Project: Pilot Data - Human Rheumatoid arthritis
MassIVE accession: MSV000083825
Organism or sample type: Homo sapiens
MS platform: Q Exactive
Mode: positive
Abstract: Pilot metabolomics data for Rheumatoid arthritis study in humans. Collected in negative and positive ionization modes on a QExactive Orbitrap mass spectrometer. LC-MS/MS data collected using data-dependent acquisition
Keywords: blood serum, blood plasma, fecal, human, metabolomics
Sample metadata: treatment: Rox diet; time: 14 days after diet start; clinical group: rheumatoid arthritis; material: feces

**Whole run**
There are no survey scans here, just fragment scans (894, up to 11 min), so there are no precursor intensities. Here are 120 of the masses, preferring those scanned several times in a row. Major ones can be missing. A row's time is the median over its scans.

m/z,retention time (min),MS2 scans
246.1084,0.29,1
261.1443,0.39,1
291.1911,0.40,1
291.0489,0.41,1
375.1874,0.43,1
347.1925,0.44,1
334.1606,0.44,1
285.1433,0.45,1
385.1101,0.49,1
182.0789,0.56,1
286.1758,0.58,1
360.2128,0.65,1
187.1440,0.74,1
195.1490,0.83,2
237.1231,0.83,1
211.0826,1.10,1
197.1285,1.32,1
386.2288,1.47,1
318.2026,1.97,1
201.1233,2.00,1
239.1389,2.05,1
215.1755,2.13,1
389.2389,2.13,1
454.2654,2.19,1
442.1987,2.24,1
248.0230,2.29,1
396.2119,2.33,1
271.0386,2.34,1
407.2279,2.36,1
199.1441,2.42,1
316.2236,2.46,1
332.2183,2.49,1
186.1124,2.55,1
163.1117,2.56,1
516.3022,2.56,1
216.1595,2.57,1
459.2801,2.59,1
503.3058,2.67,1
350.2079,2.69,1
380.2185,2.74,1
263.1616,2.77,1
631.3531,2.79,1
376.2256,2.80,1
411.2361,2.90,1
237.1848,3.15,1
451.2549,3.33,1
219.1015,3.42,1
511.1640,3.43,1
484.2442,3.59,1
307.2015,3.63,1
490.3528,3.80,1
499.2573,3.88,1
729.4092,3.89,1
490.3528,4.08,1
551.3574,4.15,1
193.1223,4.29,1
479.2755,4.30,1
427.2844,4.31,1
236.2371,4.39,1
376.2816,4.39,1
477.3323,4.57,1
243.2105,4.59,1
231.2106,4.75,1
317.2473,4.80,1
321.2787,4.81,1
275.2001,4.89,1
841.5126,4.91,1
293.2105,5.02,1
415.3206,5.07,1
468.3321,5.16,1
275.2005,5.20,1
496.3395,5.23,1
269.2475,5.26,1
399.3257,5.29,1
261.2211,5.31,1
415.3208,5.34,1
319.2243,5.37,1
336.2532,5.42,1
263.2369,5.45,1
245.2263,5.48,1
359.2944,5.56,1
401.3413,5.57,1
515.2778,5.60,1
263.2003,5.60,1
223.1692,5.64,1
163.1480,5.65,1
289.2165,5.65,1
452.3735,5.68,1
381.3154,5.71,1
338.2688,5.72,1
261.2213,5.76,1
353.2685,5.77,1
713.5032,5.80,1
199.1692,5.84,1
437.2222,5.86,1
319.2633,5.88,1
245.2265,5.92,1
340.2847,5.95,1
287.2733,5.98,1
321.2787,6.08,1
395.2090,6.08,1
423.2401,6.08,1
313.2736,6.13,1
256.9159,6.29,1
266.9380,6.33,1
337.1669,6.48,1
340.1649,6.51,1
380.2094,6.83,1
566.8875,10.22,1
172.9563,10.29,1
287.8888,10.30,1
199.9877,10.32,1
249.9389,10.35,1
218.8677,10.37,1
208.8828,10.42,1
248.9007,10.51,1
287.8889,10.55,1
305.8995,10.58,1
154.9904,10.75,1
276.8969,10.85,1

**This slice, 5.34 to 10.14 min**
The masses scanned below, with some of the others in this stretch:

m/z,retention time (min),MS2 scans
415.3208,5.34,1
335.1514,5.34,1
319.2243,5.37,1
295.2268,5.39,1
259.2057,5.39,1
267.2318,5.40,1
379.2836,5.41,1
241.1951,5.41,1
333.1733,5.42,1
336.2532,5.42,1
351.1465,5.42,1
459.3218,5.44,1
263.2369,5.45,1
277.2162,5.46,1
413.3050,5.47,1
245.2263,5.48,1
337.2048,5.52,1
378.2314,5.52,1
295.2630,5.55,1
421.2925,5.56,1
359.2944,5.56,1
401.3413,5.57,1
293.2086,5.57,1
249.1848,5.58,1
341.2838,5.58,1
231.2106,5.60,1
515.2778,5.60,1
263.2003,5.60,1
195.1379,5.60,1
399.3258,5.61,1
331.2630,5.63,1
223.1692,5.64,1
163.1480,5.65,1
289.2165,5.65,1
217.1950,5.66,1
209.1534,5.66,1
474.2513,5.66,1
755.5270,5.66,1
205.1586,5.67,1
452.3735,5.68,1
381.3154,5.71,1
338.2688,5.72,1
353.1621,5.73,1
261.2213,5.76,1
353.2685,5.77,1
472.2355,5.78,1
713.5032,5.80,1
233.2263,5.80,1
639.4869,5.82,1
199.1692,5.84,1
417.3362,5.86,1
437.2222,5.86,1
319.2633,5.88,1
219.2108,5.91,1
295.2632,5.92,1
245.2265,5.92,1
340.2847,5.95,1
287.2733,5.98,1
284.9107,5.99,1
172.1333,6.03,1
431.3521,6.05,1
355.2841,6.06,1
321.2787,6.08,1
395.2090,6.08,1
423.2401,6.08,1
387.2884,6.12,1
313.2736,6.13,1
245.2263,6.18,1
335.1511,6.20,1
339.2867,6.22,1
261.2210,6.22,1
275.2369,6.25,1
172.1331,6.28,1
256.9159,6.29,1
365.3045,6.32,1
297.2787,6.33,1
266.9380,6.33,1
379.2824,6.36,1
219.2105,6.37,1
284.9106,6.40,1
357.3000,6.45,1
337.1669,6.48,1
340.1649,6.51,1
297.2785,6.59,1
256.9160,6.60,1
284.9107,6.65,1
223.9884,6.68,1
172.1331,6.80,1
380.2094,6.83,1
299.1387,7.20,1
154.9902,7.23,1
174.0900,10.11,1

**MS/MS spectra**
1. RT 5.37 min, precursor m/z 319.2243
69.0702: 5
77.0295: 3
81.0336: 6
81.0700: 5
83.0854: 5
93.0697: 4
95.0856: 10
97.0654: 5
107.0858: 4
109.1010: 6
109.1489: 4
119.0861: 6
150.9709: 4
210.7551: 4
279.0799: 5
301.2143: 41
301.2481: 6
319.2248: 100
Ion C18H32NaO3+, likely [M+Na]+ of C18H32O3; structure open.
Peak formulas, by exact mass:
- 319.2248 C18H32NaO3+ (precursor)
- 301.2143 C18H30NaO2+ (H2O lost)
- 119.0861 C9H11+
- 109.1010 C8H13+
- 107.0858 C8H11+
- 97.0654 C6H9O+
- 95.0856 C7H11+
- 93.0697 C7H9+
- 83.0854 C6H11+
- 81.0700 C6H9+
- 81.0336 C5H5O+
- 69.0702 C5H9+

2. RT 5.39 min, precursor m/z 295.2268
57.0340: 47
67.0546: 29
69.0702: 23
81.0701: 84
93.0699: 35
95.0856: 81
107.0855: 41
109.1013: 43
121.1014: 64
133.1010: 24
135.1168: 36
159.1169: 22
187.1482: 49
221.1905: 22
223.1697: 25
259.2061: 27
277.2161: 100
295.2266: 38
Ion formula C18H31O3+; adduct and structure open.
Peak formulas, by exact mass:
- 295.2266 C18H31O3+ (precursor)
- 277.2161 C18H29O2+ (H2O lost)
- 259.2061 C18H27O+ (2 H2O lost)
- 223.1697 C14H23O2+ (C4H8O lost)
- 221.1905 C15H25O+ (C3H6O2 lost)
- 159.1169 C12H15+
- 135.1168 C10H15+
- 133.1010 C10H13+
- 121.1014 C9H13+
- 109.1013 C8H13+
- 107.0855 C8H11+
- 95.0856 C7H11+
- 93.0699 C7H9+
- 81.0701 C6H9+
- 69.0702 C5H9+
- 67.0546 C5H7+
- 57.0340 C3H5O+

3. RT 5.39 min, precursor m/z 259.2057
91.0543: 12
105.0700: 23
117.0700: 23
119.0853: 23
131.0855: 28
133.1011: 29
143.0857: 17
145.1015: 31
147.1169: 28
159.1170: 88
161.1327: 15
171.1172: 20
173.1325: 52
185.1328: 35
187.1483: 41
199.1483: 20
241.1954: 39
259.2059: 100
Ion formula C18H27O+; adduct and structure open.
Peak formulas, by exact mass:
- 259.2059 C18H27O+ (precursor)
- 241.1954 C18H25+ (H2O lost)
- 199.1483 C15H19+ (C3H8O lost)
- 187.1483 C14H19+ (C4H8O lost)
- 185.1328 C14H17+ (C4H10O lost)
- 173.1325 C13H17+ (C5H10O lost)
- 171.1172 C13H15+ (C5H12O lost)
- 161.1327 C12H17+ (C6H10O lost)
- 159.1170 C12H15+
- 147.1169 C11H15+
- 145.1015 C11H13+
- 143.0857 C11H11+
- 133.1011 C10H13+
- 131.0855 C10H11+
- 119.0853 C9H11+
- 117.0700 C9H9+
- 105.0700 C8H9+
- 91.0543 C7H7+

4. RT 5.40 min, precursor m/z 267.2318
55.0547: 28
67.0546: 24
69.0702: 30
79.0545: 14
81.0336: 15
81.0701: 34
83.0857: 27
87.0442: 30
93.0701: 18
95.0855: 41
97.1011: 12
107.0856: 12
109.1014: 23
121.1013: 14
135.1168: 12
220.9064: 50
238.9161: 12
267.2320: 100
Ion formula C17H31O2+; adduct and structure open.
Peak formulas, by exact mass:
- 267.2320 C17H31O2+ (precursor)
- 135.1168 C10H15+
- 121.1013 C9H13+
- 109.1014 C8H13+
- 107.0856 C8H11+
- 97.1011 C7H13+
- 95.0855 C7H11+
- 93.0701 C7H9+
- 87.0442 C4H7O2+
- 83.0857 C6H11+
- 81.0701 C6H9+
- 81.0336 C5H5O+
- 79.0545 C6H7+
- 69.0702 C5H9+
- 67.0546 C5H7+
- 55.0547 C4H7+

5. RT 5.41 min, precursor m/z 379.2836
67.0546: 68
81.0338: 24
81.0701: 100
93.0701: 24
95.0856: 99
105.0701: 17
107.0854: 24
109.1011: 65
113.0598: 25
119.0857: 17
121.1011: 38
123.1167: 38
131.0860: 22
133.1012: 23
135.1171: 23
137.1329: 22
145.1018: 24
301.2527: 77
Level 3: related to MG 18:3, with +C2H2 (+26.0157 Da). That gives C23H38O4 ([M+H]+). The scaffold is a hypothesis.
Peak formulas, by exact mass:
- 145.1018 C11H13+
- 137.1329 C10H17+
- 135.1171 C10H15+
- 133.1012 C10H13+
- 131.0860 C10H11+
- 123.1167 C9H15+
- 121.1011 C9H13+
- 119.0857 C9H11+
- 109.1011 C8H13+
- 107.0854 C8H11+
- 105.0701 C8H9+
- 95.0856 C7H11+
- 93.0701 C7H9+
- 81.0701 C6H9+
- 67.0546 C5H7+

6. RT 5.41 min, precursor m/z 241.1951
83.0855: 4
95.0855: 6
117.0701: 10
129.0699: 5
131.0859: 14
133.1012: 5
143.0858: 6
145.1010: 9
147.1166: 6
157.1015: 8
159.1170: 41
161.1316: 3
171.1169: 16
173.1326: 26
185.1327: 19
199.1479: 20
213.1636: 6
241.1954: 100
Ion formula C18H25+; adduct and structure open.
Peak formulas, by exact mass:
- 241.1954 C18H25+ (precursor)
- 213.1636 C16H21+ (C2H4 lost)
- 199.1479 C15H19+ (C3H6 lost)
- 185.1327 C14H17+ (C4H8 lost)
- 173.1326 C13H17+ (C5H8 lost)
- 171.1169 C13H15+ (C5H10 lost)
- 161.1316 C12H17+ (C6H8 lost)
- 159.1170 C12H15+ (C6H10 lost)
- 157.1015 C12H13+ (C6H12 lost)
- 147.1166 C11H15+ (C7H10 lost)
- 145.1010 C11H13+ (C7H12 lost)
- 143.0858 C11H11+ (C7H14 lost)
- 133.1012 C10H13+
- 131.0859 C10H11+
- 129.0699 C10H9+
- 117.0701 C9H9+
- 95.0855 C7H11+
- 83.0855 C6H11+

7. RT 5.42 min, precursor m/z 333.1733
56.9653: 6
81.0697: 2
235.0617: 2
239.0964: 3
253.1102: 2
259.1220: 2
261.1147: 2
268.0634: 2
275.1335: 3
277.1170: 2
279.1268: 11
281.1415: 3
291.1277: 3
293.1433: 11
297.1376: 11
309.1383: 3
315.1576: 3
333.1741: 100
Neutral losses: C3H6 to 291.1277. By mass alone: 81.0697 C6H9+.

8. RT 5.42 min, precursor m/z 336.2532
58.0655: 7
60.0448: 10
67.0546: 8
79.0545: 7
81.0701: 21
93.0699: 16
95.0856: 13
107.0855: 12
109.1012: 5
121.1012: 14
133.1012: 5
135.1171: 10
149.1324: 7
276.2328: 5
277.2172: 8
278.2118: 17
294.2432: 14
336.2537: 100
Ion formula C20H34NO3+; adduct and structure open.
Peak formulas, by exact mass:
- 336.2537 C20H34NO3+ (precursor)
- 294.2432 C18H32NO2+ (C2H2O lost)
- 278.2118 C17H28NO2+ (C3H6O lost)
- 277.2172 C18H29O2+ (C2H5NO lost)
- 276.2328 C18H30NO+ (C2H4O2 lost)
- 149.1324 C11H17+
- 135.1171 C10H15+
- 133.1012 C10H13+
- 121.1012 C9H13+
- 109.1012 C8H13+
- 107.0855 C8H11+
- 95.0856 C7H11+
- 93.0699 C7H9+
- 81.0701 C6H9+
- 79.0545 C6H7+
- 67.0546 C5H7+
- 60.0448 C2H6NO+
- 58.0655 C3H8N+

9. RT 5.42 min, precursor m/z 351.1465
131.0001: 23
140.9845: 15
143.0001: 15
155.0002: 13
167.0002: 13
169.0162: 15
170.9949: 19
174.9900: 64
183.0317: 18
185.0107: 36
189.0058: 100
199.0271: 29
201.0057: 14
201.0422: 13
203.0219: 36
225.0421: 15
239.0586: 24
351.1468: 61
Reads as metal adduct ion.

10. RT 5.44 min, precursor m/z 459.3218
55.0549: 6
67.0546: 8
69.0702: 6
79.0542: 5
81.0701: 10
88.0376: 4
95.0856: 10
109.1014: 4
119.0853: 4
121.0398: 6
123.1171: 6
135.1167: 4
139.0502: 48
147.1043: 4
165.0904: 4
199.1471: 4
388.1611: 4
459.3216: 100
Tentative composition C27H43N2O4+.
Peak formulas, by exact mass:
- 459.3216 C27H43N2O4+ (precursor)
- 165.0904 C10H13O2+
- 139.0502 C6H7N2O2+
- 135.1167 C10H15+
- 123.1171 C9H15+
- 121.0398 C6H5N2O+
- 119.0853 C9H11+
- 109.1014 C8H13+
- 95.0856 C7H11+
- 81.0701 C6H9+
- 79.0542 C6H7+
- 69.0702 C5H9+
- 67.0546 C5H7+
- 55.0549 C4H7+

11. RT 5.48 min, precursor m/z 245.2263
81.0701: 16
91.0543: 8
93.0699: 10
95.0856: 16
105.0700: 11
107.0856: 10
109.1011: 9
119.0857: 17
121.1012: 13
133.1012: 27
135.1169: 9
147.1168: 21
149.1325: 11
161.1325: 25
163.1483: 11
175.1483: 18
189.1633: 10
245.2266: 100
Ion formula C18H29+; adduct and structure open.
Peak formulas, by exact mass:
- 245.2266 C18H29+ (precursor)
- 189.1633 C14H21+ (C4H8 lost)
- 175.1483 C13H19+ (C5H10 lost)
- 163.1483 C12H19+ (C6H10 lost)
- 161.1325 C12H17+ (C6H12 lost)
- 149.1325 C11H17+ (C7H12 lost)
- 147.1168 C11H15+ (C7H14 lost)
- 135.1169 C10H15+
- 133.1012 C10H13+
- 121.1012 C9H13+
- 119.0857 C9H11+
- 109.1011 C8H13+
- 107.0856 C8H11+
- 105.0700 C8H9+
- 95.0856 C7H11+
- 93.0699 C7H9+
- 91.0543 C7H7+
- 81.0701 C6H9+

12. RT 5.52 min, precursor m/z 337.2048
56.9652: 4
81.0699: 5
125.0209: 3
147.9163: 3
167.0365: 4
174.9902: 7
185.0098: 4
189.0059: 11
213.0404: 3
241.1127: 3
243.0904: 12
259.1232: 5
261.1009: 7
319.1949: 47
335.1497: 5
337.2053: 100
Neutral losses: H2O to 319.1949. By mass alone: 81.0699 C6H9+.

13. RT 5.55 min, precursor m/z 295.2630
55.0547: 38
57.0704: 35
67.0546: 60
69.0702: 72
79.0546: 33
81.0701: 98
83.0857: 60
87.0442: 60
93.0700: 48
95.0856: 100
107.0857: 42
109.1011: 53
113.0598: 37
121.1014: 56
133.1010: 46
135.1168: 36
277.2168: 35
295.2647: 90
Ion formula C19H35O2+; adduct and structure open. Class: Fatty Acyls.
Peak formulas, by exact mass:
- 295.2647 C19H35O2+ (precursor)
- 135.1168 C10H15+
- 133.1010 C10H13+
- 121.1014 C9H13+
- 113.0598 C6H9O2+
- 109.1011 C8H13+
- 107.0857 C8H11+
- 95.0856 C7H11+
- 93.0700 C7H9+
- 87.0442 C4H7O2+
- 83.0857 C6H11+
- 81.0701 C6H9+
- 79.0546 C6H7+
- 69.0702 C5H9+
- 67.0546 C5H7+
- 57.0704 C4H9+
- 55.0547 C4H7+

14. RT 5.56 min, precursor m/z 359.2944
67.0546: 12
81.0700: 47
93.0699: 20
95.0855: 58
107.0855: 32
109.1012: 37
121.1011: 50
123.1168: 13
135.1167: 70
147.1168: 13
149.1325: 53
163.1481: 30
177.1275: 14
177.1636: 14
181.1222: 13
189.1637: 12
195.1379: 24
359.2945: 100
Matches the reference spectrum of Lithocholic acid. Formula C24H40O3, ion [M+H-H2O]+, structure CC(CCC(=O)O)C1CCC2C3CCC4CC(O)CCC4(C)C3CCC12C. Class: Lipids and lipid-like molecules / Steroids and steroid derivatives.
Peak formulas, by exact mass:
- 359.2945 C24H39O2+ (precursor)
- 195.1379 C12H19O2+
- 189.1637 C14H21+
- 181.1222 C11H17O2+
- 177.1636 C13H21+
- 177.1275 C12H17O+
- 163.1481 C12H19+
- 149.1325 C11H17+
- 147.1168 C11H15+
- 135.1167 C10H15+
- 123.1168 C9H15+
- 121.1011 C9H13+
- 109.1012 C8H13+
- 107.0855 C8H11+
- 95.0855 C7H11+
- 93.0699 C7H9+
- 81.0700 C6H9+
- 67.0546 C5H7+

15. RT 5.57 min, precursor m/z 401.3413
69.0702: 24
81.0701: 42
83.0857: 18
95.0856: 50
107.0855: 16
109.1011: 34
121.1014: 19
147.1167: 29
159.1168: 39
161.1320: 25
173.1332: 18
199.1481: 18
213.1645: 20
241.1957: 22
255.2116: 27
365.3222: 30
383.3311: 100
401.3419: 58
Ion formula C27H45O2+; adduct and structure open. Class: Steroids and steroid derivatives.
Peak formulas, by exact mass:
- 401.3419 C27H45O2+ (precursor)
- 383.3311 C27H43O+ (H2O lost)
- 255.2116 C19H27+
- 241.1957 C18H25+
- 213.1645 C16H21+
- 199.1481 C15H19+
- 173.1332 C13H17+
- 161.1320 C12H17+
- 159.1168 C12H15+
- 147.1167 C11H15+
- 121.1014 C9H13+
- 109.1011 C8H13+
- 107.0855 C8H11+
- 95.0856 C7H11+
- 83.0857 C6H11+
- 81.0701 C6H9+
- 69.0702 C5H9+
Structure candidates, most likely first:
- cholest-5-ene-3beta,7alpha,26-triol, CC(CO)CCCC(C)C1CCC2C3C(O)C=C4CC(O)CCC4(C)C3CCC12C as [M+H-H2O]+ (0.26)
- CC(CO)CCCC(C)C1CCC2C3=CCC4CC(=O)CCC4(C)C3CCC21C as [M+H]+ (0.13)
- cholesta-5,7-dien-3beta,25-diol, CC(CCCC(C)(C)O)C1CCC2C3=CC=C4CC(O)CCC4(C)C3CCC21C as [M+H]+ (0.09)
- Calcidiol, C=C1CCC(O)CC1=CC=C1CCCC2(C)C1CCC2C(C)CCCC(C)(C)O as [M+H]+ (0.09)
- none of these (0.43)

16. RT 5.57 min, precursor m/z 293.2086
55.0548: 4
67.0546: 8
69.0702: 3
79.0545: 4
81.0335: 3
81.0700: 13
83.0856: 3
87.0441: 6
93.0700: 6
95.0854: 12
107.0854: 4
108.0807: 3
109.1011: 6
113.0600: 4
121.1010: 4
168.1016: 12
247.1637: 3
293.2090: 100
Tentative composition C16H30NaO3+. Another ion of the same compound would help confirm this.
Peak formulas, by exact mass:
- 293.2090 C16H30NaO3+ (precursor)
- 121.1010 C9H13+
- 113.0600 C6H9O2+
- 109.1011 C8H13+
- 107.0854 C8H11+
- 95.0854 C7H11+
- 93.0700 C7H9+
- 87.0441 C4H7O2+
- 83.0856 C6H11+
- 81.0700 C6H9+
- 81.0335 C5H5O+
- 79.0545 C6H7+
- 69.0702 C5H9+
- 67.0546 C5H7+
- 55.0548 C4H7+

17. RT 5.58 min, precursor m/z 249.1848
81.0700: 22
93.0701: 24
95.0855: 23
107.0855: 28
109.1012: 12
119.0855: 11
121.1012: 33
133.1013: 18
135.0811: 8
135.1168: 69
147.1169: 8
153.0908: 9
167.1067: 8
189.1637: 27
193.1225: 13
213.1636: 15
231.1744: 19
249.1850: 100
Ion formula C16H25O2+; adduct and structure open.
Peak formulas, by exact mass:
- 249.1850 C16H25O2+ (precursor)
- 231.1744 C16H23O+ (H2O lost)
- 213.1636 C16H21+ (2 H2O lost)
- 193.1225 C12H17O2+ (C4H8 lost)
- 189.1637 C14H21+ (C2H4O2 lost)
- 167.1067 C10H15O2+ (C6H10 lost)
- 153.0908 C9H13O2+ (C7H12 lost)
- 147.1169 C11H15+
- 135.1168 C10H15+
- 135.0811 C9H11O+
- 133.1013 C10H13+
- 121.1012 C9H13+
- 119.0855 C9H11+
- 109.1012 C8H13+
- 107.0855 C8H11+
- 95.0855 C7H11+
- 93.0701 C7H9+
- 81.0700 C6H9+

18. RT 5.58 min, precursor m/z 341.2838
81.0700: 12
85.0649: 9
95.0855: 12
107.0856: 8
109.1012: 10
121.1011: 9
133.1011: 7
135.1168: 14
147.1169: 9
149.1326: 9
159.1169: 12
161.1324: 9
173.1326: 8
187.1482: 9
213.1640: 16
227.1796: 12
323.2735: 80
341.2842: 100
Comes out with scan 14, and the two masses fit one molecule, C24H40O3, as [M+H-H2O]+ there and [M+H-2H2O]+ here. The ion is then C24H37O+.
Peak formulas, by exact mass:
- 341.2842 C24H37O+ (precursor)
- 323.2735 C24H35+ (H2O lost)
- 227.1796 C17H23+
- 213.1640 C16H21+
- 187.1482 C14H19+
- 173.1326 C13H17+
- 161.1324 C12H17+
- 159.1169 C12H15+
- 149.1326 C11H17+
- 147.1169 C11H15+
- 135.1168 C10H15+
- 133.1011 C10H13+
- 121.1011 C9H13+
- 109.1012 C8H13+
- 107.0856 C8H11+
- 95.0855 C7H11+
- 85.0649 C5H9O+
- 81.0700 C6H9+
Structure candidates, most likely first:
- CC(CCC=O)C1CCC2C3CCC4CC(O)CCC4(C)C3=CCC12C as [M+H-H2O]+ (0.04)
- CC(=O)CCCC1CCC2C3CC=C4CC(O)CCC4(C)C3CCC12C as [M+H-H2O]+ (0.03)
- Lithocholic acid, CC(CCC(=O)O)C1CCC2C3CCC4CC(O)CCC4(C)C3CCC12C as [M+H-2H2O]+ (0.03)
- none of these (0.90)

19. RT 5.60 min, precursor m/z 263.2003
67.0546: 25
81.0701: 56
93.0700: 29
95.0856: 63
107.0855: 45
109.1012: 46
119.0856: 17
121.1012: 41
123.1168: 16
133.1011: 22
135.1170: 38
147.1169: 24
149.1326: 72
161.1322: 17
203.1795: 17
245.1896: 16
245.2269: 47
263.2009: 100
Ion formula C17H27O2+; adduct and structure open. Class: Fatty Acyls.
Peak formulas, by exact mass:
- 263.2009 C17H27O2+ (precursor)
- 245.1896 C17H25O+ (H2O lost)
- 203.1795 C15H23+ (C2H4O2 lost)
- 161.1322 C12H17+
- 149.1326 C11H17+
- 147.1169 C11H15+
- 135.1170 C10H15+
- 133.1011 C10H13+
- 123.1168 C9H15+
- 121.1012 C9H13+
- 119.0856 C9H11+
- 109.1012 C8H13+
- 107.0855 C8H11+
- 95.0856 C7H11+
- 93.0700 C7H9+
- 81.0701 C6H9+
- 67.0546 C5H7+

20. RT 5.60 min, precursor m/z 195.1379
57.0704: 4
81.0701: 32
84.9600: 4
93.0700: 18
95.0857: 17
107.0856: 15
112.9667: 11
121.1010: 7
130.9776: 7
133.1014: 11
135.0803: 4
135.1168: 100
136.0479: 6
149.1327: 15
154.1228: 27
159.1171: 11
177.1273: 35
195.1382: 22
Ion formula C12H19O2+; adduct and structure open. Class: Lactones.
Peak formulas, by exact mass:
- 195.1382 C12H19O2+ (precursor)
- 177.1273 C12H17O+ (H2O lost)
- 159.1171 C12H15+ (2 H2O lost)
- 149.1327 C11H17+ (CH2O2 lost)
- 135.1168 C10H15+ (C2H4O2 lost)
- 135.0803 C9H11O+ (C3H8O lost)
- 133.1014 C10H13+ (C2H6O2 lost)
- 121.1010 C9H13+ (C3H6O2 lost)
- 107.0856 C8H11+ (C4H8O2 lost)
- 95.0857 C7H11+
- 93.0700 C7H9+
- 81.0701 C6H9+
- 57.0704 C4H9+

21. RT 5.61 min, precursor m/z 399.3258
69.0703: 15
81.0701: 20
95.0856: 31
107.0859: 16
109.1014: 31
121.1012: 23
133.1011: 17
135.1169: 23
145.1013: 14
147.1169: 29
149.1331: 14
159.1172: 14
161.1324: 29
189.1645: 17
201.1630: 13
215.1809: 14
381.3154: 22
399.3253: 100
Ion formula C27H43O2+; adduct and structure open.
Peak formulas, by exact mass:
- 399.3253 C27H43O2+ (precursor)
- 381.3154 C27H41O+ (H2O lost)
- 201.1630 C15H21+
- 189.1645 C14H21+
- 161.1324 C12H17+
- 159.1172 C12H15+
- 149.1331 C11H17+
- 147.1169 C11H15+
- 145.1013 C11H13+
- 135.1169 C10H15+
- 133.1011 C10H13+
- 121.1012 C9H13+
- 109.1014 C8H13+
- 107.0859 C8H11+
- 95.0856 C7H11+
- 81.0701 C6H9+
- 69.0703 C5H9+

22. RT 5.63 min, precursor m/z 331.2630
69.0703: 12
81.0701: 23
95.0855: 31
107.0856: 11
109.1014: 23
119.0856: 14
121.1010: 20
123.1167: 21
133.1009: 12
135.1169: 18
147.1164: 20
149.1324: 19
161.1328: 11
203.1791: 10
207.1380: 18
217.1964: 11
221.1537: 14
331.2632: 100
A weak lead: FA 22:4;O, C22H36O3, [M+H-H2O]+.
Peak formulas, by exact mass:
- 331.2632 C22H35O2+ (precursor)
- 221.1537 C14H21O2+
- 207.1380 C13H19O2+
- 203.1791 C15H23+
- 161.1328 C12H17+
- 149.1324 C11H17+
- 147.1164 C11H15+
- 135.1169 C10H15+
- 133.1009 C10H13+
- 123.1167 C9H15+
- 121.1010 C9H13+
- 119.0856 C9H11+
- 109.1014 C8H13+
- 107.0856 C8H11+
- 95.0855 C7H11+
- 81.0701 C6H9+
- 69.0703 C5H9+

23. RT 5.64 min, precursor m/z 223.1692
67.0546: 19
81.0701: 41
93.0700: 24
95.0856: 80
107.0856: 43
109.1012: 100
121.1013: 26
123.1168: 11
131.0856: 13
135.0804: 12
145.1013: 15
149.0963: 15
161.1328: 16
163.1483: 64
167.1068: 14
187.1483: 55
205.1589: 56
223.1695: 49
Ion formula C14H23O2+; adduct and structure open.
Peak formulas, by exact mass:
- 223.1695 C14H23O2+ (precursor)
- 205.1589 C14H21O+ (H2O lost)
- 187.1483 C14H19+ (2 H2O lost)
- 167.1068 C10H15O2+ (C4H8 lost)
- 163.1483 C12H19+ (C2H4O2 lost)
- 161.1328 C12H17+ (C2H6O2 lost)
- 149.0963 C10H13O+ (C4H10O lost)
- 145.1013 C11H13+
- 135.0804 C9H11O+ (C5H12O lost)
- 123.1168 C9H15+
- 121.1013 C9H13+
- 109.1012 C8H13+
- 107.0856 C8H11+
- 95.0856 C7H11+
- 93.0700 C7H9+
- 81.0701 C6H9+
- 67.0546 C5H7+

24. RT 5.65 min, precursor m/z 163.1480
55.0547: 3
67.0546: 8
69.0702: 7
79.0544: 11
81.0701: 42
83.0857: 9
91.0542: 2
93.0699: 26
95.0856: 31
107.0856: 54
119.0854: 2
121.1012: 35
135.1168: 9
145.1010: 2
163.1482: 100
Ion formula C12H19+; adduct and structure open.
Peak formulas, by exact mass:
- 163.1482 C12H19+ (precursor)
- 135.1168 C10H15+ (C2H4 lost)
- 121.1012 C9H13+ (C3H6 lost)
- 119.0854 C9H11+ (C3H8 lost)
- 107.0856 C8H11+ (C4H8 lost)
- 95.0856 C7H11+ (C5H8 lost)
- 93.0699 C7H9+ (C5H10 lost)
- 91.0542 C7H7+ (C5H12 lost)
- 83.0857 C6H11+ (C6H8 lost)
- 81.0701 C6H9+ (C6H10 lost)
- 79.0544 C6H7+ (C6H12 lost)
- 69.0702 C5H9+ (C7H10 lost)
- 67.0546 C5H7+ (C7H12 lost)
- 55.0547 C4H7+

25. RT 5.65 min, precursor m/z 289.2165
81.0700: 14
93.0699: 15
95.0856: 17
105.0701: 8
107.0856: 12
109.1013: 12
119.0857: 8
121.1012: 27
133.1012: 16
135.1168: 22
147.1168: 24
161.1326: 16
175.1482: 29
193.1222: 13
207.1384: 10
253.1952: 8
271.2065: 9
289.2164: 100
Ion formula C19H29O2+; adduct and structure open.
Peak formulas, by exact mass:
- 289.2164 C19H29O2+ (precursor)
- 271.2065 C19H27O+ (H2O lost)
- 253.1952 C19H25+ (2 H2O lost)
- 207.1384 C13H19O2+ (C6H10 lost)
- 193.1222 C12H17O2+ (C7H12 lost)
- 175.1482 C13H19+
- 161.1326 C12H17+
- 147.1168 C11H15+
- 135.1168 C10H15+
- 133.1012 C10H13+
- 121.1012 C9H13+
- 119.0857 C9H11+
- 109.1013 C8H13+
- 107.0856 C8H11+
- 105.0701 C8H9+
- 95.0856 C7H11+
- 93.0699 C7H9+
- 81.0700 C6H9+

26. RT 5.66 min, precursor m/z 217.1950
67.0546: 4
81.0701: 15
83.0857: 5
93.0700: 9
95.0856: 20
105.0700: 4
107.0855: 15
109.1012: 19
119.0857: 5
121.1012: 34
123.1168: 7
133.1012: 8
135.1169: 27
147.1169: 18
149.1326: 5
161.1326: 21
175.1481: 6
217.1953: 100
Ion formula C16H25+; adduct and structure open.
Peak formulas, by exact mass:
- 217.1953 C16H25+ (precursor)
- 175.1481 C13H19+ (C3H6 lost)
- 161.1326 C12H17+ (C4H8 lost)
- 149.1326 C11H17+ (C5H8 lost)
- 147.1169 C11H15+ (C5H10 lost)
- 135.1169 C10H15+ (C6H10 lost)
- 133.1012 C10H13+ (C6H12 lost)
- 123.1168 C9H15+ (C7H10 lost)
- 121.1012 C9H13+ (C7H12 lost)
- 119.0857 C9H11+ (C7H14 lost)
- 109.1012 C8H13+
- 107.0855 C8H11+
- 105.0700 C8H9+
- 95.0856 C7H11+
- 93.0700 C7H9+
- 83.0857 C6H11+
- 81.0701 C6H9+
- 67.0546 C5H7+

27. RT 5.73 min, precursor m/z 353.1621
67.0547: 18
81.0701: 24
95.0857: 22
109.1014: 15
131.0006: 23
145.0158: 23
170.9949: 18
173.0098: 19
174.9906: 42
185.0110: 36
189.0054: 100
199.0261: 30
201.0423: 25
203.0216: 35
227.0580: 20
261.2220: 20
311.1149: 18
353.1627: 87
Neutral losses: C3H6 to 311.1149. By mass alone: 109.1014 C8H13+, 95.0857 C7H11+, 81.0701 C6H9+, 67.0547 C5H7+. Formula candidates: C17H26N2O4P+, score 0.33.

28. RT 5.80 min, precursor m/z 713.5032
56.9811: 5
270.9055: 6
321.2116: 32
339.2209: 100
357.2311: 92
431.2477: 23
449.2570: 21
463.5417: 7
Formula candidates: C40H75O6P2+, score 0.51. If right, neutral C40H74O6P2, [M+H]+. If C40H75O6P2+: assigned product ions: 449.2570 C22H43O5P2+, 431.2477 C22H41O4P2+, 357.2311 C16H39O4P2+, 339.2209 C16H37O3P2+.

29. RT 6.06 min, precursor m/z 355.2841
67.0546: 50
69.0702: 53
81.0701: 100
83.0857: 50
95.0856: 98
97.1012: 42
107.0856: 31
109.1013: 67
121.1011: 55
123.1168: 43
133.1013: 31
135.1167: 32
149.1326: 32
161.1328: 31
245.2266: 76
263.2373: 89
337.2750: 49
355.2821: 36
Ion C21H39O4+, likely [M+H]+ of C21H38O4; structure open.
Peak formulas, by exact mass:
- 355.2821 C21H39O4+ (precursor)
- 263.2373 C18H31O+ (C3H8O3 lost)
- 245.2266 C18H29+
- 161.1328 C12H17+
- 149.1326 C11H17+
- 135.1167 C10H15+
- 133.1013 C10H13+
- 123.1168 C9H15+
- 121.1011 C9H13+
- 109.1013 C8H13+
- 107.0856 C8H11+
- 97.1012 C7H13+
- 95.0856 C7H11+
- 83.0857 C6H11+
- 81.0701 C6H9+
- 69.0702 C5H9+
- 67.0546 C5H7+

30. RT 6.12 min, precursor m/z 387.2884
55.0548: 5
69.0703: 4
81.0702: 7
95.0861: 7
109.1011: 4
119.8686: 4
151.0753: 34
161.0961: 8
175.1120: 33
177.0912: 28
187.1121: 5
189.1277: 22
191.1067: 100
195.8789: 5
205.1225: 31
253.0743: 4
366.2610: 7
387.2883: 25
Tentative composition C25H39O3+.
Peak formulas, by exact mass:
- 387.2883 C25H39O3+ (precursor)
- 205.1225 C13H17O2+
- 191.1067 C12H15O2+
- 189.1277 C13H17O+
- 187.1121 C13H15O+
- 177.0912 C11H13O2+
- 175.1120 C12H15O+
- 161.0961 C11H13O+
- 151.0753 C9H11O2+
- 109.1011 C8H13+
- 95.0861 C7H11+
- 81.0702 C6H9+
- 69.0703 C5H9+
- 55.0548 C4H7+
Structure candidates, most likely first:
- 11'-Carboxy-gamma-chromanol, Cc1c(O)cc2c(c1C)OC(C)(CCCC(C)CCCC(C)CCC(=O)O)CC2 as [M+H-H2O]+ (0.25)
- CC(=O)C(C)CCCC(C)=CCCC1(C)CCc2c(C)c(O)c(C)c(C)c2O1 as [M+H]+ (0.06)
- none of these (0.69)

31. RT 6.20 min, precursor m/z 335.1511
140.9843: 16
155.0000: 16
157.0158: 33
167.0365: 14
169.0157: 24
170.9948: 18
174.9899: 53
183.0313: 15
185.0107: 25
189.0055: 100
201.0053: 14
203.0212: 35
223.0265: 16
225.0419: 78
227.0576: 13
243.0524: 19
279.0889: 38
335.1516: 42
Reads as nickel adduct ion (NiC16H27N3O+).

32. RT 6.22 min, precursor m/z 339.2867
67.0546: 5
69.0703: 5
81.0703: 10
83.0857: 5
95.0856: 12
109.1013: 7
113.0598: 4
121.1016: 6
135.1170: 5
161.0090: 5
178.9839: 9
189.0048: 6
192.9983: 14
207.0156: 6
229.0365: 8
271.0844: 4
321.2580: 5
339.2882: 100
By mass alone: 135.1170 C10H15+, 121.1016 C9H13+, 113.0598 C6H9O2+, 109.1013 C8H13+, 95.0856 C7H11+, 83.0857 C6H11+, 81.0703 C6H9+, 69.0703 C5H9+, 67.0546 C5H7+.

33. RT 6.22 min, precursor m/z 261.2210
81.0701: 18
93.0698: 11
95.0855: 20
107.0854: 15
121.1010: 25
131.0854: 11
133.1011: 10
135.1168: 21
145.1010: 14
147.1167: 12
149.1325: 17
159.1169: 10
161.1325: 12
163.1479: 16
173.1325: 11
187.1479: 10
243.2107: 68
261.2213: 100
A weak lead: FA 18:3, C18H30O2, [M+H-H2O]+.
Peak formulas, by exact mass:
- 261.2213 C18H29O+ (precursor)
- 243.2107 C18H27+ (H2O lost)
- 187.1479 C14H19+ (C4H10O lost)
- 173.1325 C13H17+ (C5H12O lost)
- 163.1479 C12H19+ (C6H10O lost)
- 161.1325 C12H17+
- 159.1169 C12H15+
- 149.1325 C11H17+
- 147.1167 C11H15+
- 145.1010 C11H13+
- 135.1168 C10H15+
- 133.1011 C10H13+
- 131.0854 C10H11+
- 121.1010 C9H13+
- 107.0854 C8H11+
- 95.0855 C7H11+
- 93.0698 C7H9+
- 81.0701 C6H9+

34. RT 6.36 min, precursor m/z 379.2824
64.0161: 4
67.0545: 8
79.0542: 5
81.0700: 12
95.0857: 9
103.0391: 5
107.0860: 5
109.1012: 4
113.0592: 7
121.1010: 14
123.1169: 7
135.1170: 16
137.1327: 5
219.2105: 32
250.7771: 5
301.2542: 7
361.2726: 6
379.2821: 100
Neutral losses: H2O to 361.2726. By mass alone: 137.1327 C10H17+, 135.1170 C10H15+, 123.1169 C9H15+, 121.1010 C9H13+, 113.0592 C6H9O2+, 109.1012 C8H13+, 107.0860 C8H11+, 103.0391 C4H7O3+, 95.0857 C7H11+, 81.0700 C6H9+, 79.0542 C6H7+, 67.0545 C5H7+. Formula candidates: C21H40NaO4+, score 0.11.

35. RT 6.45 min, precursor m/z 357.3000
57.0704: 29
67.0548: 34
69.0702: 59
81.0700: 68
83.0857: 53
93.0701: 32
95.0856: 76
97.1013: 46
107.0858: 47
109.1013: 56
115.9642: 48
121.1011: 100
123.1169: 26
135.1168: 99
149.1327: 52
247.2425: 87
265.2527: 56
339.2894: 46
A weak lead: MG 18:1, C21H40O4, [M+H]+.
Peak formulas, by exact mass:
- 339.2894 C21H39O3+ (H2O lost)
- 265.2527 C18H33O+ (C3H8O3 lost)
- 247.2425 C18H31+
- 149.1327 C11H17+
- 135.1168 C10H15+
- 123.1169 C9H15+
- 121.1011 C9H13+
- 109.1013 C8H13+
- 107.0858 C8H11+
- 97.1013 C7H13+
- 95.0856 C7H11+
- 93.0701 C7H9+
- 83.0857 C6H11+
- 81.0700 C6H9+
- 69.0702 C5H9+
- 67.0548 C5H7+
- 57.0704 C4H9+

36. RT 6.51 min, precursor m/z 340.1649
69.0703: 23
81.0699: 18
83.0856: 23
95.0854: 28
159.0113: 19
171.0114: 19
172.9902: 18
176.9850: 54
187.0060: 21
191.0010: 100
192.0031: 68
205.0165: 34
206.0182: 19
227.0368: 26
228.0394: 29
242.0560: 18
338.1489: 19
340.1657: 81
Reads as calcium adduct ion (CaC13H29N2O4Na+).

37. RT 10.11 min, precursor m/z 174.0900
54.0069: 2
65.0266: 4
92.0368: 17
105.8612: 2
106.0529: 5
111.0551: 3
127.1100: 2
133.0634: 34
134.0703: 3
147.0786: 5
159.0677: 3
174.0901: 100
Neutral losses: HCN to 147.0786.

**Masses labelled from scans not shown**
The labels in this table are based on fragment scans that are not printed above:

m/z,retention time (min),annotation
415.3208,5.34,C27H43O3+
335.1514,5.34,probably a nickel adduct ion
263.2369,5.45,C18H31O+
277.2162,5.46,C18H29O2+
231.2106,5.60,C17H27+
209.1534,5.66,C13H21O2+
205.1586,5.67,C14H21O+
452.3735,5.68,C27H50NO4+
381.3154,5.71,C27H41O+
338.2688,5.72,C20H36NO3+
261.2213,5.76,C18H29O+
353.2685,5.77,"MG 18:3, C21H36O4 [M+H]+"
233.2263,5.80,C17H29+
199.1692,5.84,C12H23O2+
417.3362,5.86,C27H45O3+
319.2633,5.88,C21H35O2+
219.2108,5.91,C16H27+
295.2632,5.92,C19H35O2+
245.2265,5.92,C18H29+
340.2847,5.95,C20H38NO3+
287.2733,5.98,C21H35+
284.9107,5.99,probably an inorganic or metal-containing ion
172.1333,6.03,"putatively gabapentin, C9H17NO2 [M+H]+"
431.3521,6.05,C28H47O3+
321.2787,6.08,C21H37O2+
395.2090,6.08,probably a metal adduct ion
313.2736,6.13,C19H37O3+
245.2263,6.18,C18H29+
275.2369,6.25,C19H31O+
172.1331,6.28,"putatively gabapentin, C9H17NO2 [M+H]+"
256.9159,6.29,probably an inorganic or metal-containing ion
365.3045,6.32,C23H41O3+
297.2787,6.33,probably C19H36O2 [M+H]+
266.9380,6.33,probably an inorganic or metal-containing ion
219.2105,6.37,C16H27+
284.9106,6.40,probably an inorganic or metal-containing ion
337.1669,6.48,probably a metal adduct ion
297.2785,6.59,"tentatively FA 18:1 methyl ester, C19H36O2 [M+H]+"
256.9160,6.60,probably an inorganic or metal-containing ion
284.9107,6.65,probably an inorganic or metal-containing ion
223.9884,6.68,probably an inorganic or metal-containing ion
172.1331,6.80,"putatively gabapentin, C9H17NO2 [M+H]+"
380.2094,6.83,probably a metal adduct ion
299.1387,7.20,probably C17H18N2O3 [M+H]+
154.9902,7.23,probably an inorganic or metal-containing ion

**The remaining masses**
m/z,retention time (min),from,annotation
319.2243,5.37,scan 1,probably C18H32O3 [M+Na]+
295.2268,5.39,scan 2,C18H31O3+
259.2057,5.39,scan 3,C18H27O+
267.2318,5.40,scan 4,C17H31O2+
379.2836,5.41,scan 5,probably C23H38O4 [M+H]+
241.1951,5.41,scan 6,C18H25+
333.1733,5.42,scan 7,unknown
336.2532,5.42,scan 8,C20H34NO3+
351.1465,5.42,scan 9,probably a metal adduct ion
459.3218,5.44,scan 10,tentatively C27H43N2O4+
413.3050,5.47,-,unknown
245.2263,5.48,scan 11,C18H29+
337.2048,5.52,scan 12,unknown
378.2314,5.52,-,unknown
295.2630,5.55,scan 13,C19H35O2+
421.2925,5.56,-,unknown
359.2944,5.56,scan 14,"putatively Lithocholic acid, C24H40O3 [M+H-H2O]+"
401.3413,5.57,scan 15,C27H45O2+
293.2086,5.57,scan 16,tentatively C16H30NaO3+
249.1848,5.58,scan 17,C16H25O2+
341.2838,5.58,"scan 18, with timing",probably [M+H-2H2O]+ of the molecule that gives 359.2944 (putatively Lithocholic acid)
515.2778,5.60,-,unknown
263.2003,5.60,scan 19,C17H27O2+
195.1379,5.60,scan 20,C12H19O2+
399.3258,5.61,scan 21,C27H43O2+
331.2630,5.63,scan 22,"tentatively FA 22:4;O, C22H36O3 [M+H-H2O]+"
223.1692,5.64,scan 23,C14H23O2+
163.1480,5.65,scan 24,C12H19+
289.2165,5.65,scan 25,C19H29O2+
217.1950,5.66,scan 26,C16H25+
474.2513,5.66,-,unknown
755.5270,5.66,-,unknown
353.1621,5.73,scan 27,unknown
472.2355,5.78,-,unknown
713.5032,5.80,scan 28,unknown
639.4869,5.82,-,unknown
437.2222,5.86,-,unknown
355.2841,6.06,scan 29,probably C21H38O4 [M+H]+
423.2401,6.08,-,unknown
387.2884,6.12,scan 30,tentatively C25H39O3+
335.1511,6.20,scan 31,probably a nickel adduct ion
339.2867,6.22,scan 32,unknown
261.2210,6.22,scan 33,"tentatively FA 18:3, C18H30O2 [M+H-H2O]+"
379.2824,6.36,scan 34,unknown
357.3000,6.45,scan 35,"tentatively MG 18:1, C21H40O4 [M+H]+"
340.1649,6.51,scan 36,probably a calcium adduct ion
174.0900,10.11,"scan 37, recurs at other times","unknown (perhaps background, or a peak's tail)"

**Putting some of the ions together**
- At 5.56 min, 2 masses probably come from one molecule, putatively Lithocholic acid (C24H40O3): 359.2944 [M+H-H2O]+ and 341.2838 [M+H-2H2O]+.